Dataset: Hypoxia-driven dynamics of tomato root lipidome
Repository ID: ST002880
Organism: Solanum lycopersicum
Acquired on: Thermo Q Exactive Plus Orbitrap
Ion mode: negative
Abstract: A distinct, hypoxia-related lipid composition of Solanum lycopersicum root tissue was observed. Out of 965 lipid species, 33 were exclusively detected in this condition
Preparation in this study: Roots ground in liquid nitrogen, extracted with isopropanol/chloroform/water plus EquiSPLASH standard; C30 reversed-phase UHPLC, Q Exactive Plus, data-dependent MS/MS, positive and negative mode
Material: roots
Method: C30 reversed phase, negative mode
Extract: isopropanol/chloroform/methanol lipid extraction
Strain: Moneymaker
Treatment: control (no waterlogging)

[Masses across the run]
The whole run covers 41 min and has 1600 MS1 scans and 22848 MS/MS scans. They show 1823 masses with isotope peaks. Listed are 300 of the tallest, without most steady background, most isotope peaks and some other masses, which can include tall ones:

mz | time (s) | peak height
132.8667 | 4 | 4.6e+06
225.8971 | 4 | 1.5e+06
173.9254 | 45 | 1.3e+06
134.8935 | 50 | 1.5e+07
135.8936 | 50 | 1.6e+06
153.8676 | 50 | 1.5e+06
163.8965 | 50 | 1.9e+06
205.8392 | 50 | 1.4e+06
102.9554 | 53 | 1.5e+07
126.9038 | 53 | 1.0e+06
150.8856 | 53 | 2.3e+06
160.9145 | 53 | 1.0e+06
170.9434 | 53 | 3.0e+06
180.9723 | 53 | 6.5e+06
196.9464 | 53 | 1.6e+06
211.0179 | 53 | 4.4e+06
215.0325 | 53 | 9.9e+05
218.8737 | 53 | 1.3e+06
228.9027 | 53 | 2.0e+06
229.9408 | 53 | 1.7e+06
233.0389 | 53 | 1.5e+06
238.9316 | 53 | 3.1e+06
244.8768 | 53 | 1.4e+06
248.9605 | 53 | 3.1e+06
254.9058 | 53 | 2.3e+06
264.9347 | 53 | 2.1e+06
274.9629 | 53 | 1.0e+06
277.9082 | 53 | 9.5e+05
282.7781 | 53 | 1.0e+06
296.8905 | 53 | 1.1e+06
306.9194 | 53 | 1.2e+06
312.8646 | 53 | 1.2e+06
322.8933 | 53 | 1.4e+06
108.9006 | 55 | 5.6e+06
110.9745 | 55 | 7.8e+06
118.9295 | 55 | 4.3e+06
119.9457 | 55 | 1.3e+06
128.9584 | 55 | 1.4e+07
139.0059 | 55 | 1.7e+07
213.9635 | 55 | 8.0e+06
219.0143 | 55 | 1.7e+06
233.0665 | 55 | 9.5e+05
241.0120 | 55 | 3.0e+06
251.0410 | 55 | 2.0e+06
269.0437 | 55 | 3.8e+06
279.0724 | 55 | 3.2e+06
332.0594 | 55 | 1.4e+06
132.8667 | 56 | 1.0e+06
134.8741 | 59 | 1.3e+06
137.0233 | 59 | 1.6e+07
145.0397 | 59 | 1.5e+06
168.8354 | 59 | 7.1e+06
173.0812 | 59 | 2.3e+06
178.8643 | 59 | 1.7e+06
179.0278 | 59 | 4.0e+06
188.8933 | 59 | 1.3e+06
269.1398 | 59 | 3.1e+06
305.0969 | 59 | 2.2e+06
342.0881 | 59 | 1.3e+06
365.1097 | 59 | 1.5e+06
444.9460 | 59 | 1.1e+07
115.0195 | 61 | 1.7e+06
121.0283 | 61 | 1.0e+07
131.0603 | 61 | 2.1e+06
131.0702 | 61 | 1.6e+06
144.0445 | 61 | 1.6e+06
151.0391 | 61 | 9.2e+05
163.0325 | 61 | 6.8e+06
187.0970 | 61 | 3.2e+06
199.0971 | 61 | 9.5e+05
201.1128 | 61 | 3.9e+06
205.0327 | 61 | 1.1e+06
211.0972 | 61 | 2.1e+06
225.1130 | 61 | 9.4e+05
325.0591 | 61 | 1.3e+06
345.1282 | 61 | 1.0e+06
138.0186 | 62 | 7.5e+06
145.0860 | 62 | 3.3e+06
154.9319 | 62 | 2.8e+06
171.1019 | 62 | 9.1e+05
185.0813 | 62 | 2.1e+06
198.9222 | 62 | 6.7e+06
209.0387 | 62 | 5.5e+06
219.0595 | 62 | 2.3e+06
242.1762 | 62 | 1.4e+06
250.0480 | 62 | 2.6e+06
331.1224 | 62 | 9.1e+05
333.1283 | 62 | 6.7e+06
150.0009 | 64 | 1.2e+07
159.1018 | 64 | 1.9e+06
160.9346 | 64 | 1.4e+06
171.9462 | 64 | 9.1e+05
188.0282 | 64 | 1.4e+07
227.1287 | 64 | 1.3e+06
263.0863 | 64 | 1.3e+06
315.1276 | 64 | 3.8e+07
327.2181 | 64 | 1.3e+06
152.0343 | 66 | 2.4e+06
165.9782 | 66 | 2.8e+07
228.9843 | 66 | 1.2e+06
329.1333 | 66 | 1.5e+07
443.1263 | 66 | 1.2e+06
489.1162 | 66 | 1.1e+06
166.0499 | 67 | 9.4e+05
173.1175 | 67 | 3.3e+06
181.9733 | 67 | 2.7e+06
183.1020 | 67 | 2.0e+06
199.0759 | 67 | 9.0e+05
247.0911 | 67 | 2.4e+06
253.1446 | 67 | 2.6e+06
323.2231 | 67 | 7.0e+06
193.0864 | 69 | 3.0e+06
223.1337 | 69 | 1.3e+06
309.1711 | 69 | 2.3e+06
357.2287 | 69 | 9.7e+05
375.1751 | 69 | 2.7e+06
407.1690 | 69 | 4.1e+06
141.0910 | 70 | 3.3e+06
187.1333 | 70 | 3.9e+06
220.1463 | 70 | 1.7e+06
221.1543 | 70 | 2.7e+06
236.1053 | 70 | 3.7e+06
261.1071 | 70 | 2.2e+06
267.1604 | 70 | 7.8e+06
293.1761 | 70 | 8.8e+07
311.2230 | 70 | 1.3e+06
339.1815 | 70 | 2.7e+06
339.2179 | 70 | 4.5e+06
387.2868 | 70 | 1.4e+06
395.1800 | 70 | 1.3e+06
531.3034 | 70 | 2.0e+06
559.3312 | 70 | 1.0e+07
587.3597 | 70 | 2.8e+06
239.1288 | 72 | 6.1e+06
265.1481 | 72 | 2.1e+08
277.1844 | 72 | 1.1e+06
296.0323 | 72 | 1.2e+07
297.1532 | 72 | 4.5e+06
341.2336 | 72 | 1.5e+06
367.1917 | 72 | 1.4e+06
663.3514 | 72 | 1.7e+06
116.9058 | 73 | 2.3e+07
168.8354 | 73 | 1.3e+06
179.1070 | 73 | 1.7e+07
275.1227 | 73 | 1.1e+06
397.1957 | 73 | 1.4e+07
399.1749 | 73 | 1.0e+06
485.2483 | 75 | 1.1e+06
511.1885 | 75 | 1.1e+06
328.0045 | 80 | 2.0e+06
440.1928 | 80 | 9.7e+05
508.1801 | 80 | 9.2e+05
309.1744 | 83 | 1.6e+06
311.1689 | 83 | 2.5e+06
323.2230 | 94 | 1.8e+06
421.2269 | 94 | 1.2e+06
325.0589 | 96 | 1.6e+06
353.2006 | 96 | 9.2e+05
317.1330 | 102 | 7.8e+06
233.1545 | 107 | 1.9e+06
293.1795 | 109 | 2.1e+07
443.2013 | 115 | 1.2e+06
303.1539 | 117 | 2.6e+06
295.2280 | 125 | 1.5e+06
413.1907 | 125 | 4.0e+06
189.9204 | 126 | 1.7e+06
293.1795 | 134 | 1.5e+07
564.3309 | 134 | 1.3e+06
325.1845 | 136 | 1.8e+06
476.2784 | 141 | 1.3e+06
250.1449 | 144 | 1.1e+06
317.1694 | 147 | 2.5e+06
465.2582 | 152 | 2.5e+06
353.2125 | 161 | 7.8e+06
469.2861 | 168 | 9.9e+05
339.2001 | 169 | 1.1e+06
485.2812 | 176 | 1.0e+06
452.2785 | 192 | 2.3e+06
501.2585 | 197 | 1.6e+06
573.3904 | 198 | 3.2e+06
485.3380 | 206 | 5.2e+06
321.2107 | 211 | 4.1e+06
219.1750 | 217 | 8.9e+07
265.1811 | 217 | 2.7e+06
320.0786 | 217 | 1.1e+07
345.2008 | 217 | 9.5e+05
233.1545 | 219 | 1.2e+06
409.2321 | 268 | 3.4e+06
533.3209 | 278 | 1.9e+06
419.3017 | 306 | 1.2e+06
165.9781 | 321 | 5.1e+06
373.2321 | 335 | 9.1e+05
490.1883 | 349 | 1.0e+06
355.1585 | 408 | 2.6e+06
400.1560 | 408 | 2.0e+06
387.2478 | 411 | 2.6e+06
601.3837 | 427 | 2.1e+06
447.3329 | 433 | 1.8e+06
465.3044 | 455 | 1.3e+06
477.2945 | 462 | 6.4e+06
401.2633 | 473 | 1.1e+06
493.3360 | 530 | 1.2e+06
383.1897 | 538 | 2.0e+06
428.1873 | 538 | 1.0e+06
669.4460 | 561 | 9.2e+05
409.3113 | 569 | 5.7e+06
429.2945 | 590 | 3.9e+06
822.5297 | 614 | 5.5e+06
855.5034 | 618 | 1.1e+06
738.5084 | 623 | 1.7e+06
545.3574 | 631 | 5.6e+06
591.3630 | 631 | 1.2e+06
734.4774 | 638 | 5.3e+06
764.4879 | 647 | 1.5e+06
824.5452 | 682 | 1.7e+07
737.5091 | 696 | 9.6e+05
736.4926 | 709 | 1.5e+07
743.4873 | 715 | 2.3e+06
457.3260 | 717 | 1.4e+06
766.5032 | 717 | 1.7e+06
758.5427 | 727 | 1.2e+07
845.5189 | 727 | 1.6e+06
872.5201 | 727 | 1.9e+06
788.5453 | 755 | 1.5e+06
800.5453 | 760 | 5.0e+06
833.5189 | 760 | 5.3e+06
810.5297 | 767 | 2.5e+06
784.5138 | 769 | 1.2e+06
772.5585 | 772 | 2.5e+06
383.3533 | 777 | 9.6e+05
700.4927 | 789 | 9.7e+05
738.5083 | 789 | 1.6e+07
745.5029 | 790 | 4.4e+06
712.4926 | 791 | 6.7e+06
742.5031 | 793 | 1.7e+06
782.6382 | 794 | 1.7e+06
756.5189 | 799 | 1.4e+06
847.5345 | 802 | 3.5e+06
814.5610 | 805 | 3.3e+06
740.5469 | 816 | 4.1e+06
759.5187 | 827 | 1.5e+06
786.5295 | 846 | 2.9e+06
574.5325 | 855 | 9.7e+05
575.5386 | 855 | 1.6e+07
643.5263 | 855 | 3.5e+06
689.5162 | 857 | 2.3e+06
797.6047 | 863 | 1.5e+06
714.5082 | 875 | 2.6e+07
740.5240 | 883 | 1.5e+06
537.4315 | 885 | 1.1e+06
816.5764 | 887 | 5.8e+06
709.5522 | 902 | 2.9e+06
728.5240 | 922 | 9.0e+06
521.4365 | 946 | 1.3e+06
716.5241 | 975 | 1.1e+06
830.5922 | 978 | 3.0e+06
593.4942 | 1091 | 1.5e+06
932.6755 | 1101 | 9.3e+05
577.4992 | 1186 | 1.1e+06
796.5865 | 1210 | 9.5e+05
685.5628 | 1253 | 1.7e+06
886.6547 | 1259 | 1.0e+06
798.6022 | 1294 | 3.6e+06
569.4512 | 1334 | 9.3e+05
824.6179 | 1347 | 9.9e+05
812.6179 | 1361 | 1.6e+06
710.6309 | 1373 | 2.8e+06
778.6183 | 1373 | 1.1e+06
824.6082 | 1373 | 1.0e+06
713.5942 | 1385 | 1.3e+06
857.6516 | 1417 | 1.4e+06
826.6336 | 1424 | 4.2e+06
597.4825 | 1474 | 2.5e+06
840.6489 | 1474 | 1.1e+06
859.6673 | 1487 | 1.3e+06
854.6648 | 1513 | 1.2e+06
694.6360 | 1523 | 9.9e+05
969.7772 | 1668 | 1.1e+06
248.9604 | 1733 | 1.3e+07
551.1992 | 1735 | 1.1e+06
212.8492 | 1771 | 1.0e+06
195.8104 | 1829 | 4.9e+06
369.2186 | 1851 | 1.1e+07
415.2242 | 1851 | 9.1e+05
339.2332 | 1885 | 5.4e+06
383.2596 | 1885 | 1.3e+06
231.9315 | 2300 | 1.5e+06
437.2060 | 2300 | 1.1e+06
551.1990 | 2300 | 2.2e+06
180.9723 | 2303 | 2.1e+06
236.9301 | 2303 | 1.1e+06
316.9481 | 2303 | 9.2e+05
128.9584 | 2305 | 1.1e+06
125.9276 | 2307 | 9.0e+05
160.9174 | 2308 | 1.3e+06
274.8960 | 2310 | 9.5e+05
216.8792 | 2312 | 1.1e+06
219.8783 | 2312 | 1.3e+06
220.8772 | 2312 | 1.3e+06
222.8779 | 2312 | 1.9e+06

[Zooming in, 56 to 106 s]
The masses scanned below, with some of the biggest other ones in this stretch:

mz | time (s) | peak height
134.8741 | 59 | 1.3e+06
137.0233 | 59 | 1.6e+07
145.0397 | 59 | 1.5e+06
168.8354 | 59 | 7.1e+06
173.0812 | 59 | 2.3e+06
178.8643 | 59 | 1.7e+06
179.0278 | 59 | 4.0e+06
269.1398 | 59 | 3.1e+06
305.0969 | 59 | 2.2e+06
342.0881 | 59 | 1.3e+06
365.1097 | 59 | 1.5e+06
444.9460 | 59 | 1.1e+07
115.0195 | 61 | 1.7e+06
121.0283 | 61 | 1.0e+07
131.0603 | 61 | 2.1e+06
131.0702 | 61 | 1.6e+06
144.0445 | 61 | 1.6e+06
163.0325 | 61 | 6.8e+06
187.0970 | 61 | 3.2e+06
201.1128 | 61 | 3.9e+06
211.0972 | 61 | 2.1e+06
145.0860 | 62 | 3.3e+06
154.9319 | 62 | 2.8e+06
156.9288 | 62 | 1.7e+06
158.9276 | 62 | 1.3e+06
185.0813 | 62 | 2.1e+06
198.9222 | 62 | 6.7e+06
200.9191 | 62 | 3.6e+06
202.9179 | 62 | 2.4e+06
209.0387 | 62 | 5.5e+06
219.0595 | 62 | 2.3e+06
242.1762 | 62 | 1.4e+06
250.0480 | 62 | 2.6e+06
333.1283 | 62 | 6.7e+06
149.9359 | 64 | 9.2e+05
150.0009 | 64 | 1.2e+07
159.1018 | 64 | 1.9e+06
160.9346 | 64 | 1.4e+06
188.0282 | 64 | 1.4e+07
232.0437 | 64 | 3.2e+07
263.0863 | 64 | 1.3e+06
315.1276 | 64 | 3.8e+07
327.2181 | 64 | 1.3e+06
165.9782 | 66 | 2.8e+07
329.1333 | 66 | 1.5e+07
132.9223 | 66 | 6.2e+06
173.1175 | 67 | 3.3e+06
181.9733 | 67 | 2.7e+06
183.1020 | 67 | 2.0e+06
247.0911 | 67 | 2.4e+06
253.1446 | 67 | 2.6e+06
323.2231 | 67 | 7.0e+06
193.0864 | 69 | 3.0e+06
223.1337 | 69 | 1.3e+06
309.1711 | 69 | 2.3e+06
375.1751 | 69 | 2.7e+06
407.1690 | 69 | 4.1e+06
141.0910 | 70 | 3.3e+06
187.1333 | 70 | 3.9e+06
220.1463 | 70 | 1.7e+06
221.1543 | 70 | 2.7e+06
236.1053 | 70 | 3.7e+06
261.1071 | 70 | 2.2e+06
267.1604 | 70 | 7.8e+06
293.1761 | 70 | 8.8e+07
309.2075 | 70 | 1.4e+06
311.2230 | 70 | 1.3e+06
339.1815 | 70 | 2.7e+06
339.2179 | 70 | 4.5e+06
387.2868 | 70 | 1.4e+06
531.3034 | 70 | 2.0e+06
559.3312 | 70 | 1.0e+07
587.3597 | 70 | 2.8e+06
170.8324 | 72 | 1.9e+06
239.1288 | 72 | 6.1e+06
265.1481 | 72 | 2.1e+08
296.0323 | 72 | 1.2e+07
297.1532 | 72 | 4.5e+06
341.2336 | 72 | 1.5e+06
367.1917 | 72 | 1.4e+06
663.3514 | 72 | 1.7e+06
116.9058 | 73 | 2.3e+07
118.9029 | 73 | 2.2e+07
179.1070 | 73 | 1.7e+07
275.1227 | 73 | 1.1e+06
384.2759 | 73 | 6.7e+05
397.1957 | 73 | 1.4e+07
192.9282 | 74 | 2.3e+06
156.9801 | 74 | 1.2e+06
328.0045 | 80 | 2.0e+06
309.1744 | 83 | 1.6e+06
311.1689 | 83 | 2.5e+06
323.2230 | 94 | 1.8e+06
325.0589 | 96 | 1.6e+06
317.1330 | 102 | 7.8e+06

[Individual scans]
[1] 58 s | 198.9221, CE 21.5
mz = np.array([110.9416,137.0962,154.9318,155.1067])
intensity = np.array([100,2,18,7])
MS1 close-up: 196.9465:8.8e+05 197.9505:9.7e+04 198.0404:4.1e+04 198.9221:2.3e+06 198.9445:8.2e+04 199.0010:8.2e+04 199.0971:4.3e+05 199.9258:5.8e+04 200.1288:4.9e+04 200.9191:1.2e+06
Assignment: Likely inorganic or metal-containing ion.

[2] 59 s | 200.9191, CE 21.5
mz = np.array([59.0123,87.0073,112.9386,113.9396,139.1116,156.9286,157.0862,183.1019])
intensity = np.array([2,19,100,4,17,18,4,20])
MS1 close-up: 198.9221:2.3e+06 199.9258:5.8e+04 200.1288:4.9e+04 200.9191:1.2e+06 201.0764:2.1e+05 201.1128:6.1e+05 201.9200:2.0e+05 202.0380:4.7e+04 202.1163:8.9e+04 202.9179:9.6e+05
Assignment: Likely inorganic or metal-containing ion.

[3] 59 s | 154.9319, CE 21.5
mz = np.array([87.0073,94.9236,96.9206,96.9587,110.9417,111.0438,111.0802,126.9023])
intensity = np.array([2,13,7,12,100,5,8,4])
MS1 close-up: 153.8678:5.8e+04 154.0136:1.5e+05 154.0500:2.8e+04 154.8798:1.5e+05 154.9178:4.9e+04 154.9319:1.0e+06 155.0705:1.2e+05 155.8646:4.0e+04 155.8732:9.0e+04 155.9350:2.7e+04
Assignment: Likely inorganic or metal-containing ion.

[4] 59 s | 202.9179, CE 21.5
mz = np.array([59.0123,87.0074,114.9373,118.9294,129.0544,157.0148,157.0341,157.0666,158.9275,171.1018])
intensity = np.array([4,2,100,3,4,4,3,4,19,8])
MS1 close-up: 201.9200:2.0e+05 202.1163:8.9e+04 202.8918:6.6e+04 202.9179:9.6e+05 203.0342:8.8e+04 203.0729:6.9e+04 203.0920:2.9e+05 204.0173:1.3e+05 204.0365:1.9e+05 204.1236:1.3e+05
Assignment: Likely inorganic or metal-containing ion. This scan alone may not settle the call.

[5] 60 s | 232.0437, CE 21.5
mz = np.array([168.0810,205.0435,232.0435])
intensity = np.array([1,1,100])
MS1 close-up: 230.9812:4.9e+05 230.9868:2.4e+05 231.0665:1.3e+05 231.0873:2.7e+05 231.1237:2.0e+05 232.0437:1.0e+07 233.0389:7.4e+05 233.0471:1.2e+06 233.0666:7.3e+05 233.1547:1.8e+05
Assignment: Likely inorganic or metal-containing ion. This scan alone may not settle the call.

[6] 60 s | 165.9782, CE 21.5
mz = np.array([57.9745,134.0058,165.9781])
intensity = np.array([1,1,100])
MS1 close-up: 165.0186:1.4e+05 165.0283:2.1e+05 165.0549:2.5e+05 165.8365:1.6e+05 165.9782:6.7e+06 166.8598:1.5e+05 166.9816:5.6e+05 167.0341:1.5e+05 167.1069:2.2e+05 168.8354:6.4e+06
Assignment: Likely inorganic or metal-containing ion. This scan alone may not settle the call.

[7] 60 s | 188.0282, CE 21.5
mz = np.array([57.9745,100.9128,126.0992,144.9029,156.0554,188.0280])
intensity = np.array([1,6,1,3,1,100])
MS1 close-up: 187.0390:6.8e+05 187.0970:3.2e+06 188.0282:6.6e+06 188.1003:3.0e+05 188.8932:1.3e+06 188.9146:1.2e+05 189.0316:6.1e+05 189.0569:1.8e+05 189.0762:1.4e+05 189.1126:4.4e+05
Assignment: Likely inorganic or metal-containing ion.

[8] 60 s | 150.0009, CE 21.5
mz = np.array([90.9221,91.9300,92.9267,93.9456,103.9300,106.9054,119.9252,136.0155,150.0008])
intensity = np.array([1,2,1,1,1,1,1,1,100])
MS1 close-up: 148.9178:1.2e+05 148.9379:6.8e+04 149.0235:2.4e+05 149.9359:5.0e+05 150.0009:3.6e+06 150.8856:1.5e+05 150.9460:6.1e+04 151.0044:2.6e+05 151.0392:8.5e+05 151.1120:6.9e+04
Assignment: Likely inorganic or metal-containing ion.

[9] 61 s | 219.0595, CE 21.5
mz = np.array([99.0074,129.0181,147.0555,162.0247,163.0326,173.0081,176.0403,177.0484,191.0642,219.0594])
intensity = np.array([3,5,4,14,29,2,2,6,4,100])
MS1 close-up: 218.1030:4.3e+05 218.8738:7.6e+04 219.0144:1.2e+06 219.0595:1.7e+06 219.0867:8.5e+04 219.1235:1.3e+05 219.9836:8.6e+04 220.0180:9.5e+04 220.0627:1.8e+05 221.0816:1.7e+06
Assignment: Precursor loses CO to 191.0642, C2H2O to 177.0484.

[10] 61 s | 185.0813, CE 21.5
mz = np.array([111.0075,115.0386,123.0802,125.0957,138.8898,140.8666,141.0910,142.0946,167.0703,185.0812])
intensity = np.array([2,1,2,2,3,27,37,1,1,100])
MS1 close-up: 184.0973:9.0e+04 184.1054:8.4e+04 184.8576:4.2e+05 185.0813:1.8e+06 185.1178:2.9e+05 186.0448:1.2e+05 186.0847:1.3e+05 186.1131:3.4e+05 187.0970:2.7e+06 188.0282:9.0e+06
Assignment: Best ion formula, uncertain: C9H13O4-. This scan alone may not settle the call.

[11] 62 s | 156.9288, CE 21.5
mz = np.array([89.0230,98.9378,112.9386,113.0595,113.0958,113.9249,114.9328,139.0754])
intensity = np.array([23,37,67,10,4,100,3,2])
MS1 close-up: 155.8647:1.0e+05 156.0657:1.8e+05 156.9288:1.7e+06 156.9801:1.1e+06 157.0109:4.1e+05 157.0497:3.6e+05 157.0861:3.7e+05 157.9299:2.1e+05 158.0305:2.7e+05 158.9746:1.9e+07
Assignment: Likely inorganic or metal-containing ion. The spectrum may be mixed.

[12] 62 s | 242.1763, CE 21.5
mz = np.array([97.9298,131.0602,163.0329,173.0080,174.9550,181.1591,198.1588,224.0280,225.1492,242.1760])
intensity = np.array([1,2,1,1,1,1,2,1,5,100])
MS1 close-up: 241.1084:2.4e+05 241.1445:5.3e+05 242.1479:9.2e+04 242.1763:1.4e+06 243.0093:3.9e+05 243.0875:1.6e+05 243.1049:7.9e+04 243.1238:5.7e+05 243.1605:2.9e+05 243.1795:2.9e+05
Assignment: Ion C13H24NO3-, likely [M-H]- of C13H25NO3; structure open.

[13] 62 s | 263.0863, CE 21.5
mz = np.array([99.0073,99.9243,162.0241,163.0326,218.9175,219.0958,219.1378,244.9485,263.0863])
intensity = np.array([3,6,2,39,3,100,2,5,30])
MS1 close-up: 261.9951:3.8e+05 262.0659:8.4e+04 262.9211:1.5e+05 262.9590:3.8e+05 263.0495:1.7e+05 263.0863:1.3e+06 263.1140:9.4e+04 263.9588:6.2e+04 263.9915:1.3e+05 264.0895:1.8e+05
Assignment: Ion C13H15N2O2S-, likely [M-H]- of C13H16N2O2S; structure open.
Annotated peaks:
  263.0863 precursor
  219.0958 C12H15N2S- (loss of CO2)
  163.0326 C8H7N2S- (loss of C5H8O2)
Chance of each structure for C13H16N2O2S [M-H]-:
  Cc1cc(C)c(C#N)c(SC(C(=O)O)C(C)C)n1 (0.39)
  2-[(6-methyl-1H-benzimidazol-2-yl)sulfanyl]pentanoic acid, CCCC(Sc1nc2ccc(C)cc2[nH]1)C(=O)O (0.09)
  Cc1ccc2nc(SC(C(=O)O)C(C)C)[nH]c2c1 (0.09)
  Cc1cc(SC(C(=O)O)C(C)C)c(C#N)c(C)n1 (0.03)
  other (0.40)

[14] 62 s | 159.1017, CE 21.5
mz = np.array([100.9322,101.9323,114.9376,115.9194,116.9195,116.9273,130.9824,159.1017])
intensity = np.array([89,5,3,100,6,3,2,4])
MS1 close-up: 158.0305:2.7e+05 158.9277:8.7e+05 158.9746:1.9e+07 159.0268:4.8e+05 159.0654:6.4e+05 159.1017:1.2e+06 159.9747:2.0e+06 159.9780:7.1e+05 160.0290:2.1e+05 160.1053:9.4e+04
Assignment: Likely inorganic or metal-containing ion. The spectrum may be mixed.

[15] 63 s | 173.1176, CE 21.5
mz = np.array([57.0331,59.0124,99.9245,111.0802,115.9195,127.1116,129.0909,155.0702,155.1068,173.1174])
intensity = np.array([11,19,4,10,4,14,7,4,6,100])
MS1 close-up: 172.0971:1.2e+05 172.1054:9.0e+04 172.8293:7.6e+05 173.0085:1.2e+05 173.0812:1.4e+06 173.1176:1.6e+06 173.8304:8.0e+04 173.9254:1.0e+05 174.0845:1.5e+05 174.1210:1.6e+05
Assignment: Precursor loses H2O to 155.1068, CH2O2 to 127.1116. The spectrum may be mixed.

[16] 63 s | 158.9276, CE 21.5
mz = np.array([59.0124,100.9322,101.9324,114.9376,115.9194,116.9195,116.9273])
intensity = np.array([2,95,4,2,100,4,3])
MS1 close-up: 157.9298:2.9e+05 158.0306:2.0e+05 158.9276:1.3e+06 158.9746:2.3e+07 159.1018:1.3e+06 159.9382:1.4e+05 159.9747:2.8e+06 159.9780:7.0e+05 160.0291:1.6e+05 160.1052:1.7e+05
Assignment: Likely inorganic or metal-containing ion. The spectrum may be mixed.

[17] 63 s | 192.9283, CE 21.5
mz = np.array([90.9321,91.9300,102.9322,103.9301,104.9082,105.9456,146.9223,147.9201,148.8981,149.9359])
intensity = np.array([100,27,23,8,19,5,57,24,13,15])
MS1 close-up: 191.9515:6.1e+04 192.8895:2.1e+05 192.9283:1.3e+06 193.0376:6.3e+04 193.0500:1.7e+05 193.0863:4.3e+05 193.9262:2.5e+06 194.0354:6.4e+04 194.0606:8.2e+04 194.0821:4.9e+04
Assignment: Likely inorganic or metal-containing ion.

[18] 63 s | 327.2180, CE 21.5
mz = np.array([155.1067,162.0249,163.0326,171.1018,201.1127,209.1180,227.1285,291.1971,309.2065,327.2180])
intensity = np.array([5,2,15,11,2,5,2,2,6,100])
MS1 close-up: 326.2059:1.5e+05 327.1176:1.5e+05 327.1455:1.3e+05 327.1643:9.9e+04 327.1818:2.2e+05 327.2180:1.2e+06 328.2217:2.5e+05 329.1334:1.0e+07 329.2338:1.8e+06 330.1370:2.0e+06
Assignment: Ion C18H31O5-, likely [M-H]- of C18H32O5; structure open.
Annotated peaks:
  327.2180 precursor
  309.2065 C18H29O4- (loss of H2O)
  291.1971 C18H27O3- (loss of 2 H2O)
  227.1285 C12H19O4- (loss of C6H12O)
  209.1180 C12H17O3- (loss of C6H14O2)
  201.1127 C10H17O4- (loss of C8H14O)
  171.1018 C9H15O3- (loss of C9H16O2)

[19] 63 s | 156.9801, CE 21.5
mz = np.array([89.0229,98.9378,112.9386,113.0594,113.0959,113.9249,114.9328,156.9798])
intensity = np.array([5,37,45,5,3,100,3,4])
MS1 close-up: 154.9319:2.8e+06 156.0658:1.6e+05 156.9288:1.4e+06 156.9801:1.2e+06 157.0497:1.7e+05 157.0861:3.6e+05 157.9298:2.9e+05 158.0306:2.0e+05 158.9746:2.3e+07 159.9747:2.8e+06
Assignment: Likely inorganic or metal-containing ion. The spectrum may be mixed.

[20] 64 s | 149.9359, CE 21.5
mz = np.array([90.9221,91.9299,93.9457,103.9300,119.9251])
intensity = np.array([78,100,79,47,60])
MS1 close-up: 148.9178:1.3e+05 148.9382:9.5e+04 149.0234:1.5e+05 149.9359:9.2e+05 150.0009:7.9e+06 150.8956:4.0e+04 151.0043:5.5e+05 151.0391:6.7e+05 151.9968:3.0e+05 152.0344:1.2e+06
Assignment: Likely inorganic or metal-containing ion. The spectrum may be mixed.

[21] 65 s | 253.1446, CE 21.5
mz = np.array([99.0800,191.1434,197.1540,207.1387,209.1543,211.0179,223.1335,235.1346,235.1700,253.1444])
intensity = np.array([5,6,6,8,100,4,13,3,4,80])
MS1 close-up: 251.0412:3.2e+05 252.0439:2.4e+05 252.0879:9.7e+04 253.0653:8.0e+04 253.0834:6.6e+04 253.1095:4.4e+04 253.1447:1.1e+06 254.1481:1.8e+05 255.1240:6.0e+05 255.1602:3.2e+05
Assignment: The ion is C14H21O4-.
Annotated peaks:
  253.1444 precursor
  223.1335 C13H19O3- (loss of CH2O)
  209.1543 C13H21O2- (loss of CO2)
  207.1387 C13H19O2- (loss of CH2O2)
  197.1540 C12H21O2- (loss of C2O2)
  191.1434 C13H19O- (loss of CH2O3)

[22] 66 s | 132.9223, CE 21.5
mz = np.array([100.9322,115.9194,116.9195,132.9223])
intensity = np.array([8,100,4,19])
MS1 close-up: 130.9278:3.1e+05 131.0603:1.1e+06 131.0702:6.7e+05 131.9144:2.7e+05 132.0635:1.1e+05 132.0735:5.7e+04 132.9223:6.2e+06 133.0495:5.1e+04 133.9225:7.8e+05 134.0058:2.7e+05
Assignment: Likely inorganic or metal-containing ion. This scan alone may not settle the call.

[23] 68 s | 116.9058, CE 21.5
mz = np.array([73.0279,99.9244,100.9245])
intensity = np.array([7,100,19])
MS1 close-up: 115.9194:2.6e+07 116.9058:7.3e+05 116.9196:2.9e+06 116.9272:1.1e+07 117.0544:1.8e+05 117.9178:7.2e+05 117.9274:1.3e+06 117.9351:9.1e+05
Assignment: Likely inorganic or metal-containing ion. This scan alone may not settle the call. The spectrum may be mixed.

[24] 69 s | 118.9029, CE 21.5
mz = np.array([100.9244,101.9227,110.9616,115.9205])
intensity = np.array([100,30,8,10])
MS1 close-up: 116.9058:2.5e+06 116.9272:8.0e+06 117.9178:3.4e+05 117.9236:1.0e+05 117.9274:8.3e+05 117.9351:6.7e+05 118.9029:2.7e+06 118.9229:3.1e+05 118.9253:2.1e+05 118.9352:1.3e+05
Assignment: Likely inorganic or metal-containing ion.

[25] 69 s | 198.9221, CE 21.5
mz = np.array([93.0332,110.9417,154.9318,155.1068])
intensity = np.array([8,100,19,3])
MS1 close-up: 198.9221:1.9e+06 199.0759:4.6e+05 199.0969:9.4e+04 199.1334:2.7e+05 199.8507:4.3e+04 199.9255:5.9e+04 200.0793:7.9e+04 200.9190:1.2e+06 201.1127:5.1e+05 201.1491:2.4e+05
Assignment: Likely inorganic or metal-containing ion.

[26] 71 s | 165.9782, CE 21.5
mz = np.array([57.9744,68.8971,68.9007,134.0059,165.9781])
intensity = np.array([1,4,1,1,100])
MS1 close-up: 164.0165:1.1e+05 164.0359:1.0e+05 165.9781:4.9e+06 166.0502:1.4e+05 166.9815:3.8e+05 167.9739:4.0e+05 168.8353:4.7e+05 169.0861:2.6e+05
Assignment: Likely inorganic or metal-containing ion.

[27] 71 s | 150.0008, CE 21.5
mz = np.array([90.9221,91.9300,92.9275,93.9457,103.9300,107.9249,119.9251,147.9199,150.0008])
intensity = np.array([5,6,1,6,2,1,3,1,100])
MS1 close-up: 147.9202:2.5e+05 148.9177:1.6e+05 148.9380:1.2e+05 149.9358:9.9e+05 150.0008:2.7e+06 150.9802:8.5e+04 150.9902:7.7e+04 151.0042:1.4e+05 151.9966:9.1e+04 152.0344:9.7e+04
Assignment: Likely inorganic or metal-containing ion.

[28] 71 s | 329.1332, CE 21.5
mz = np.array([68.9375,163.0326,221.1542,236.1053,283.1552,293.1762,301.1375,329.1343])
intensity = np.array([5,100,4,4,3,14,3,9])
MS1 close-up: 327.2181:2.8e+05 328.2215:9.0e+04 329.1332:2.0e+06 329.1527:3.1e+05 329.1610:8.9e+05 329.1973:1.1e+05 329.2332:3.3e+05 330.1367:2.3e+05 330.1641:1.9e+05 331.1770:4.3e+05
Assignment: Best ion formula, uncertain: C18H21N2O2S-. This scan alone may not settle the call.
Annotated peaks:
  329.1343 precursor
  163.0326 C8H7N2S- (loss of C10H14O2)

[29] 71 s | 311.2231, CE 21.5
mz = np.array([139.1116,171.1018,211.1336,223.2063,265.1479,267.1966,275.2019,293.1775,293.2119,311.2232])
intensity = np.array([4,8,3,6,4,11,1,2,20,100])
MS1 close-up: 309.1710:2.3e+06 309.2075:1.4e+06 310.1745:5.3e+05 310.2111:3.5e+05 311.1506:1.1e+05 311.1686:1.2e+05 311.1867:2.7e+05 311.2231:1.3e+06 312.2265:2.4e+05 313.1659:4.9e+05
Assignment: Ion C18H31O4-, likely [M-H]- of C18H32O4; structure open.
Annotated peaks:
  311.2232 precursor
  293.2119 C18H29O3- (loss of H2O)
  275.2019 C18H27O2- (loss of 2 H2O)
  267.1966 C16H27O3- (loss of C2H4O)
  223.2063 C15H27O- (loss of C3H4O3)
  211.1336 C12H19O3- (loss of C6H12O)
  171.1018 C9H15O3- (loss of C9H16O)

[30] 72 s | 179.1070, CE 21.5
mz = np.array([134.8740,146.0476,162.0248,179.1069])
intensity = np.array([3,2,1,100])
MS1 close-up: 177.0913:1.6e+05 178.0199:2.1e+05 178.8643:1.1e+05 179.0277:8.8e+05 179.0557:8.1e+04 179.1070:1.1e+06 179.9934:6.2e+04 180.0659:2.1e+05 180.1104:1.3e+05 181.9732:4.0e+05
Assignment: Likely inorganic or metal-containing ion. This scan alone may not settle the call.

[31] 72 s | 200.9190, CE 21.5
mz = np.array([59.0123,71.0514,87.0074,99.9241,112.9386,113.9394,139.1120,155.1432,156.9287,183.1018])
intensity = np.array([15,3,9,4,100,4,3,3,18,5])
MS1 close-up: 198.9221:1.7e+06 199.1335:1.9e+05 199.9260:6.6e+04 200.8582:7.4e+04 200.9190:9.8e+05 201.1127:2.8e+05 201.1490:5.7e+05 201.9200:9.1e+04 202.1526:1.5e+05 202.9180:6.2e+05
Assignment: Likely inorganic or metal-containing ion.

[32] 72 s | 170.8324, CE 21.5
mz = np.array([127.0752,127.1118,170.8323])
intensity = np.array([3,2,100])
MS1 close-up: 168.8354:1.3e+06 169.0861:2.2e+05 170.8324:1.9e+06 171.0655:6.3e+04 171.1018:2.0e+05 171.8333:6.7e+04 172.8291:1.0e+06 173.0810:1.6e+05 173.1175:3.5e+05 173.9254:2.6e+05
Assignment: Likely inorganic or metal-containing ion. This scan alone may not settle the call.

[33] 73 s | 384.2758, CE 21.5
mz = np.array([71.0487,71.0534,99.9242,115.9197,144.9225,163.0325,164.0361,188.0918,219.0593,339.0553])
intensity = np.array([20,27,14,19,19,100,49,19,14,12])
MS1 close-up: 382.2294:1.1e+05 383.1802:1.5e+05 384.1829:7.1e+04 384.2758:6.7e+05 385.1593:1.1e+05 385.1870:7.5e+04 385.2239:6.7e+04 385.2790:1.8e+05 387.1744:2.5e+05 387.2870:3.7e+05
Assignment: Best ion formula, uncertain: C21H38NO5-. This scan alone may not settle the call.

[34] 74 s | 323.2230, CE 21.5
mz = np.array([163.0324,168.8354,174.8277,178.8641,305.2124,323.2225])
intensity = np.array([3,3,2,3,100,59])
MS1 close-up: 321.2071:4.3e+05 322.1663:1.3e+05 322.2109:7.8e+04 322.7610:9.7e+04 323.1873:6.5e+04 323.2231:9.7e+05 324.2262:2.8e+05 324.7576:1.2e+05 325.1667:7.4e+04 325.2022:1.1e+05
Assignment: Ion C19H31O4-, likely [M-H]- of C19H32O4; structure open.
Annotated peaks:
  323.2225 precursor
  305.2124 C19H29O3- (loss of H2O)

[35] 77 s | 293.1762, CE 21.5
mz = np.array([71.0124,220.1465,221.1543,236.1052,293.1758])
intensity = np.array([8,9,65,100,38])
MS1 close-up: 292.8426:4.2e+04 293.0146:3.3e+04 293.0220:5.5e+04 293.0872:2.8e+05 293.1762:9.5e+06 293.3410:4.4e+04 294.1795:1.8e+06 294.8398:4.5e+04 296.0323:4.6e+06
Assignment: The ion is C17H25O4-.
Annotated peaks:
  293.1758 precursor
  236.1052 C13H16O4-•
  221.1543 C14H21O2- (loss of C3H4O2)

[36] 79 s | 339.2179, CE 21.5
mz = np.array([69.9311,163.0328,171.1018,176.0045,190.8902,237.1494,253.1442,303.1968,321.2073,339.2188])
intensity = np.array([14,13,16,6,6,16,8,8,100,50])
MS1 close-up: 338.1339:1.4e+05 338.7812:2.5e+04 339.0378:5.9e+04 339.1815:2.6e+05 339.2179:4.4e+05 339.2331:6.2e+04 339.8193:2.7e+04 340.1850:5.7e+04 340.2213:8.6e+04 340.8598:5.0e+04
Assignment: The ion is C19H31O5-.
Annotated peaks:
  339.2188 precursor
  321.2073 C19H29O4- (loss of H2O)
  303.1968 C19H27O3- (loss of 2 H2O)
  253.1442 C14H21O4- (loss of C5H10O)
  237.1494 C14H21O3- (loss of C5H10O2)
  171.1018 C9H15O3- (loss of C10H16O2)

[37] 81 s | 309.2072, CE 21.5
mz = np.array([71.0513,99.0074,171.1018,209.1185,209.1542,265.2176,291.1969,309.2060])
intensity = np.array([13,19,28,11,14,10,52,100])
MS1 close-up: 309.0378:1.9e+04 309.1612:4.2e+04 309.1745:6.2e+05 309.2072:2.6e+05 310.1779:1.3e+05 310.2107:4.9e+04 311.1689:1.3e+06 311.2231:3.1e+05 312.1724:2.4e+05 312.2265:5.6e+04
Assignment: Ion C18H29O4-, likely [M-H]- of C18H30O4; structure open.
Annotated peaks:
  309.2060 precursor
  291.1969 C18H27O3- (loss of H2O)
  265.2176 C17H29O2- (loss of CO2)
  209.1542 C13H21O2- (loss of C5H8O2)
  209.1185 C12H17O3- (loss of C6H12O)
  171.1018 C9H15O3- (loss of C9H14O)

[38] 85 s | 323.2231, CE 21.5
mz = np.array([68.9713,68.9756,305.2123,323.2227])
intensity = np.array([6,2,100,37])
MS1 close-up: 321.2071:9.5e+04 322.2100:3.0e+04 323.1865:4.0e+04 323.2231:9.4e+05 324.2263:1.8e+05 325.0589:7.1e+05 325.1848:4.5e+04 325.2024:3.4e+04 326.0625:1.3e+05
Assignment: The ion is C19H31O4-.
Annotated peaks:
  323.2227 precursor
  305.2123 C19H29O3- (loss of H2O)

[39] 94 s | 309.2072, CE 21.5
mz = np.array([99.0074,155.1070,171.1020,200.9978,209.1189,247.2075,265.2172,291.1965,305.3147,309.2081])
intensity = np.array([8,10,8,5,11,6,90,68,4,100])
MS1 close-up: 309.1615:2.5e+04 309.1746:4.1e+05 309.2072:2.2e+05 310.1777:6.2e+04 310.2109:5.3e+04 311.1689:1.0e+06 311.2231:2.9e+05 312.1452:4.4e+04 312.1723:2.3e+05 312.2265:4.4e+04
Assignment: Ion C18H29O4-, likely [M-H]- of C18H30O4; structure open. The spectrum may be mixed.
Annotated peaks:
  309.2081 precursor
  291.1965 C18H27O3- (loss of H2O)
  265.2172 C17H29O2- (loss of CO2)
  247.2075 C17H27O- (loss of CH2O3)
  209.1189 C12H17O3- (loss of C6H12O)
  171.1020 C9H15O3- (loss of C9H14O)
  155.1070 C9H15O2- (loss of C9H14O2)

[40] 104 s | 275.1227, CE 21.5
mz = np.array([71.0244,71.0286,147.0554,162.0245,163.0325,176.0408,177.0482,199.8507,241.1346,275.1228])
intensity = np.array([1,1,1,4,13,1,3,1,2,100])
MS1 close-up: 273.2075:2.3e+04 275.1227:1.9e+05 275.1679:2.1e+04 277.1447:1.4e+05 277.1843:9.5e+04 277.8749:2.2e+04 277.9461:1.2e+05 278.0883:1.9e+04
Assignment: Ion C15H19N2OS-, likely [M-H]- of C15H20N2OS; structure open.

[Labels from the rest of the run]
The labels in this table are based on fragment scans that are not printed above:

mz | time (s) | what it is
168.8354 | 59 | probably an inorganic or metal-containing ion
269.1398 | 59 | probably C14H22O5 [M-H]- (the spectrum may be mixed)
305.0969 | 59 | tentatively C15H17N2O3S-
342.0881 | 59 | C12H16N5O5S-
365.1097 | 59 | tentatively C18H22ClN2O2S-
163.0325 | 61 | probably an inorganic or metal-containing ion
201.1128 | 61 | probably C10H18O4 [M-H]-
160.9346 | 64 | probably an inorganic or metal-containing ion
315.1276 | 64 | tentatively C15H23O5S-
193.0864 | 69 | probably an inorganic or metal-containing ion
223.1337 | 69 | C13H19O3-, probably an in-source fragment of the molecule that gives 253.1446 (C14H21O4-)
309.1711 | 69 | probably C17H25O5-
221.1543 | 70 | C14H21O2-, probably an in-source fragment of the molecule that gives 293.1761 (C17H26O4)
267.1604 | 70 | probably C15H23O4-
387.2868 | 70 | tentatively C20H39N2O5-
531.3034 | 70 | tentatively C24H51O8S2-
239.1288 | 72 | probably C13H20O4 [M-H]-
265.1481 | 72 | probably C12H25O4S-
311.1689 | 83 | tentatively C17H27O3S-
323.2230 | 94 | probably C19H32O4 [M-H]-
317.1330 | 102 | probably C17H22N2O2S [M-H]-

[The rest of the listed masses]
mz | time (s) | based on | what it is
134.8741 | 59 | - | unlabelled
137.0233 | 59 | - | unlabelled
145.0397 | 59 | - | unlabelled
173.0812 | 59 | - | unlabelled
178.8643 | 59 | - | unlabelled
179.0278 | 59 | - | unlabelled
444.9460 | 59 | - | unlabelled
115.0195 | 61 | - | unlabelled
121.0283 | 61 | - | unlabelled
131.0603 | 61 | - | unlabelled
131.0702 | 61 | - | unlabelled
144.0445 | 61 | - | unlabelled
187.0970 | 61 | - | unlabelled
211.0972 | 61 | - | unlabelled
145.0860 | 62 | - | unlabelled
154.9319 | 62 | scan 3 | probably an inorganic or metal-containing ion
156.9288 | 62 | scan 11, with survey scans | probably an isotope peak of 154.9319
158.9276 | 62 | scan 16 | probably an inorganic or metal-containing ion
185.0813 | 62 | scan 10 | tentatively C9H13O4-
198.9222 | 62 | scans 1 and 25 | probably an inorganic or metal-containing ion
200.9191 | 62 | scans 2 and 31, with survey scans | probably an isotope peak of 198.9222
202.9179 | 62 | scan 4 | probably an inorganic or metal-containing ion
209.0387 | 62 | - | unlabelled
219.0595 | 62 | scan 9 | unlabelled
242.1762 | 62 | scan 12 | probably C13H25NO3 [M-H]-
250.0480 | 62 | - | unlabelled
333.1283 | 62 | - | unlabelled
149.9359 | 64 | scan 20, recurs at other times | probably an inorganic or metal-containing ion (perhaps background, or a peak's tail)
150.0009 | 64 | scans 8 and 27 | probably an inorganic or metal-containing ion
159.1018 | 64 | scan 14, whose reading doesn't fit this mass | unlabelled
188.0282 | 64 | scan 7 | probably an inorganic or metal-containing ion
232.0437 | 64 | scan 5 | probably an inorganic or metal-containing ion
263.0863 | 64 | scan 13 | probably C13H16N2O2S [M-H]-
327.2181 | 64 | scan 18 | probably C18H32O5 [M-H]-
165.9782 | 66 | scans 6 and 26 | probably an inorganic or metal-containing ion
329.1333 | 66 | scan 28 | tentatively C18H21N2O2S-
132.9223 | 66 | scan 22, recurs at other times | probably an inorganic or metal-containing ion (perhaps background, or a peak's tail)
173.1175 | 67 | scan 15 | unlabelled
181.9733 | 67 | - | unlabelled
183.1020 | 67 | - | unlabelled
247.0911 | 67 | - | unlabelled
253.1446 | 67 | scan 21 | C14H21O4-
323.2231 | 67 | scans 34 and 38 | probably C19H32O4 [M-H]-
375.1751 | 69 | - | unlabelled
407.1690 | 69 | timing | probably [M+CF3COO]- of the molecule that gives 293.1761 (C17H26O4)
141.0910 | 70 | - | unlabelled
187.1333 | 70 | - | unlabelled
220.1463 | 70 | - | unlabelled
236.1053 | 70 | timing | probably an in-source fragment of the molecule that gives 293.1761 (C17H26O4)
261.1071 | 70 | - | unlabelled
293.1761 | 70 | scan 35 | C17H25O4-, which with 339.1815, 407.1690, 587.3597, 221.1543 and 236.1053 fits [M-H]- of C17H26O4
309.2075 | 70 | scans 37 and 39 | probably C18H30O4 [M-H]-
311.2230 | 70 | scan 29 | probably C18H32O4 [M-H]-
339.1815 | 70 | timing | probably [M+HCOO]- of the molecule that gives 293.1761 (C17H26O4)
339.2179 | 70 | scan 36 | C19H31O5-
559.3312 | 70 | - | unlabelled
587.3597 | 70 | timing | probably [2M-H]- of the molecule that gives 293.1761 (C17H26O4)
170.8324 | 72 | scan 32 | probably an inorganic or metal-containing ion
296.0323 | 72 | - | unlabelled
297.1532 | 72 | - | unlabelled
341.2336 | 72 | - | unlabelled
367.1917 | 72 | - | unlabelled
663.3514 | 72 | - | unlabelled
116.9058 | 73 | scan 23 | probably an inorganic or metal-containing ion
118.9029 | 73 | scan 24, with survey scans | probably an isotope peak of 116.9058
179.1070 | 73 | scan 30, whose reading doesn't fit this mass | unlabelled
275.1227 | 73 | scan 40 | probably C15H20N2OS [M-H]-
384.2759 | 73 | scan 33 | tentatively C21H38NO5-
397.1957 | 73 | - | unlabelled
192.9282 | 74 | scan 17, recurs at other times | probably an inorganic or metal-containing ion (perhaps background, or a peak's tail)
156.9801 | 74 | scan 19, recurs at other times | probably an inorganic or metal-containing ion (perhaps background, or a peak's tail)
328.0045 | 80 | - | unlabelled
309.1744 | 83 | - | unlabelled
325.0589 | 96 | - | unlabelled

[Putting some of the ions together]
- At 70 s, 6 masses probably come from one molecule, C17H26O4: 293.1761 [M-H]-, 339.1815 [M+HCOO]-, 407.1690 [M+CF3COO]-, 587.3597 [2M-H]-, 221.1543 fragment and 236.1053 fragment.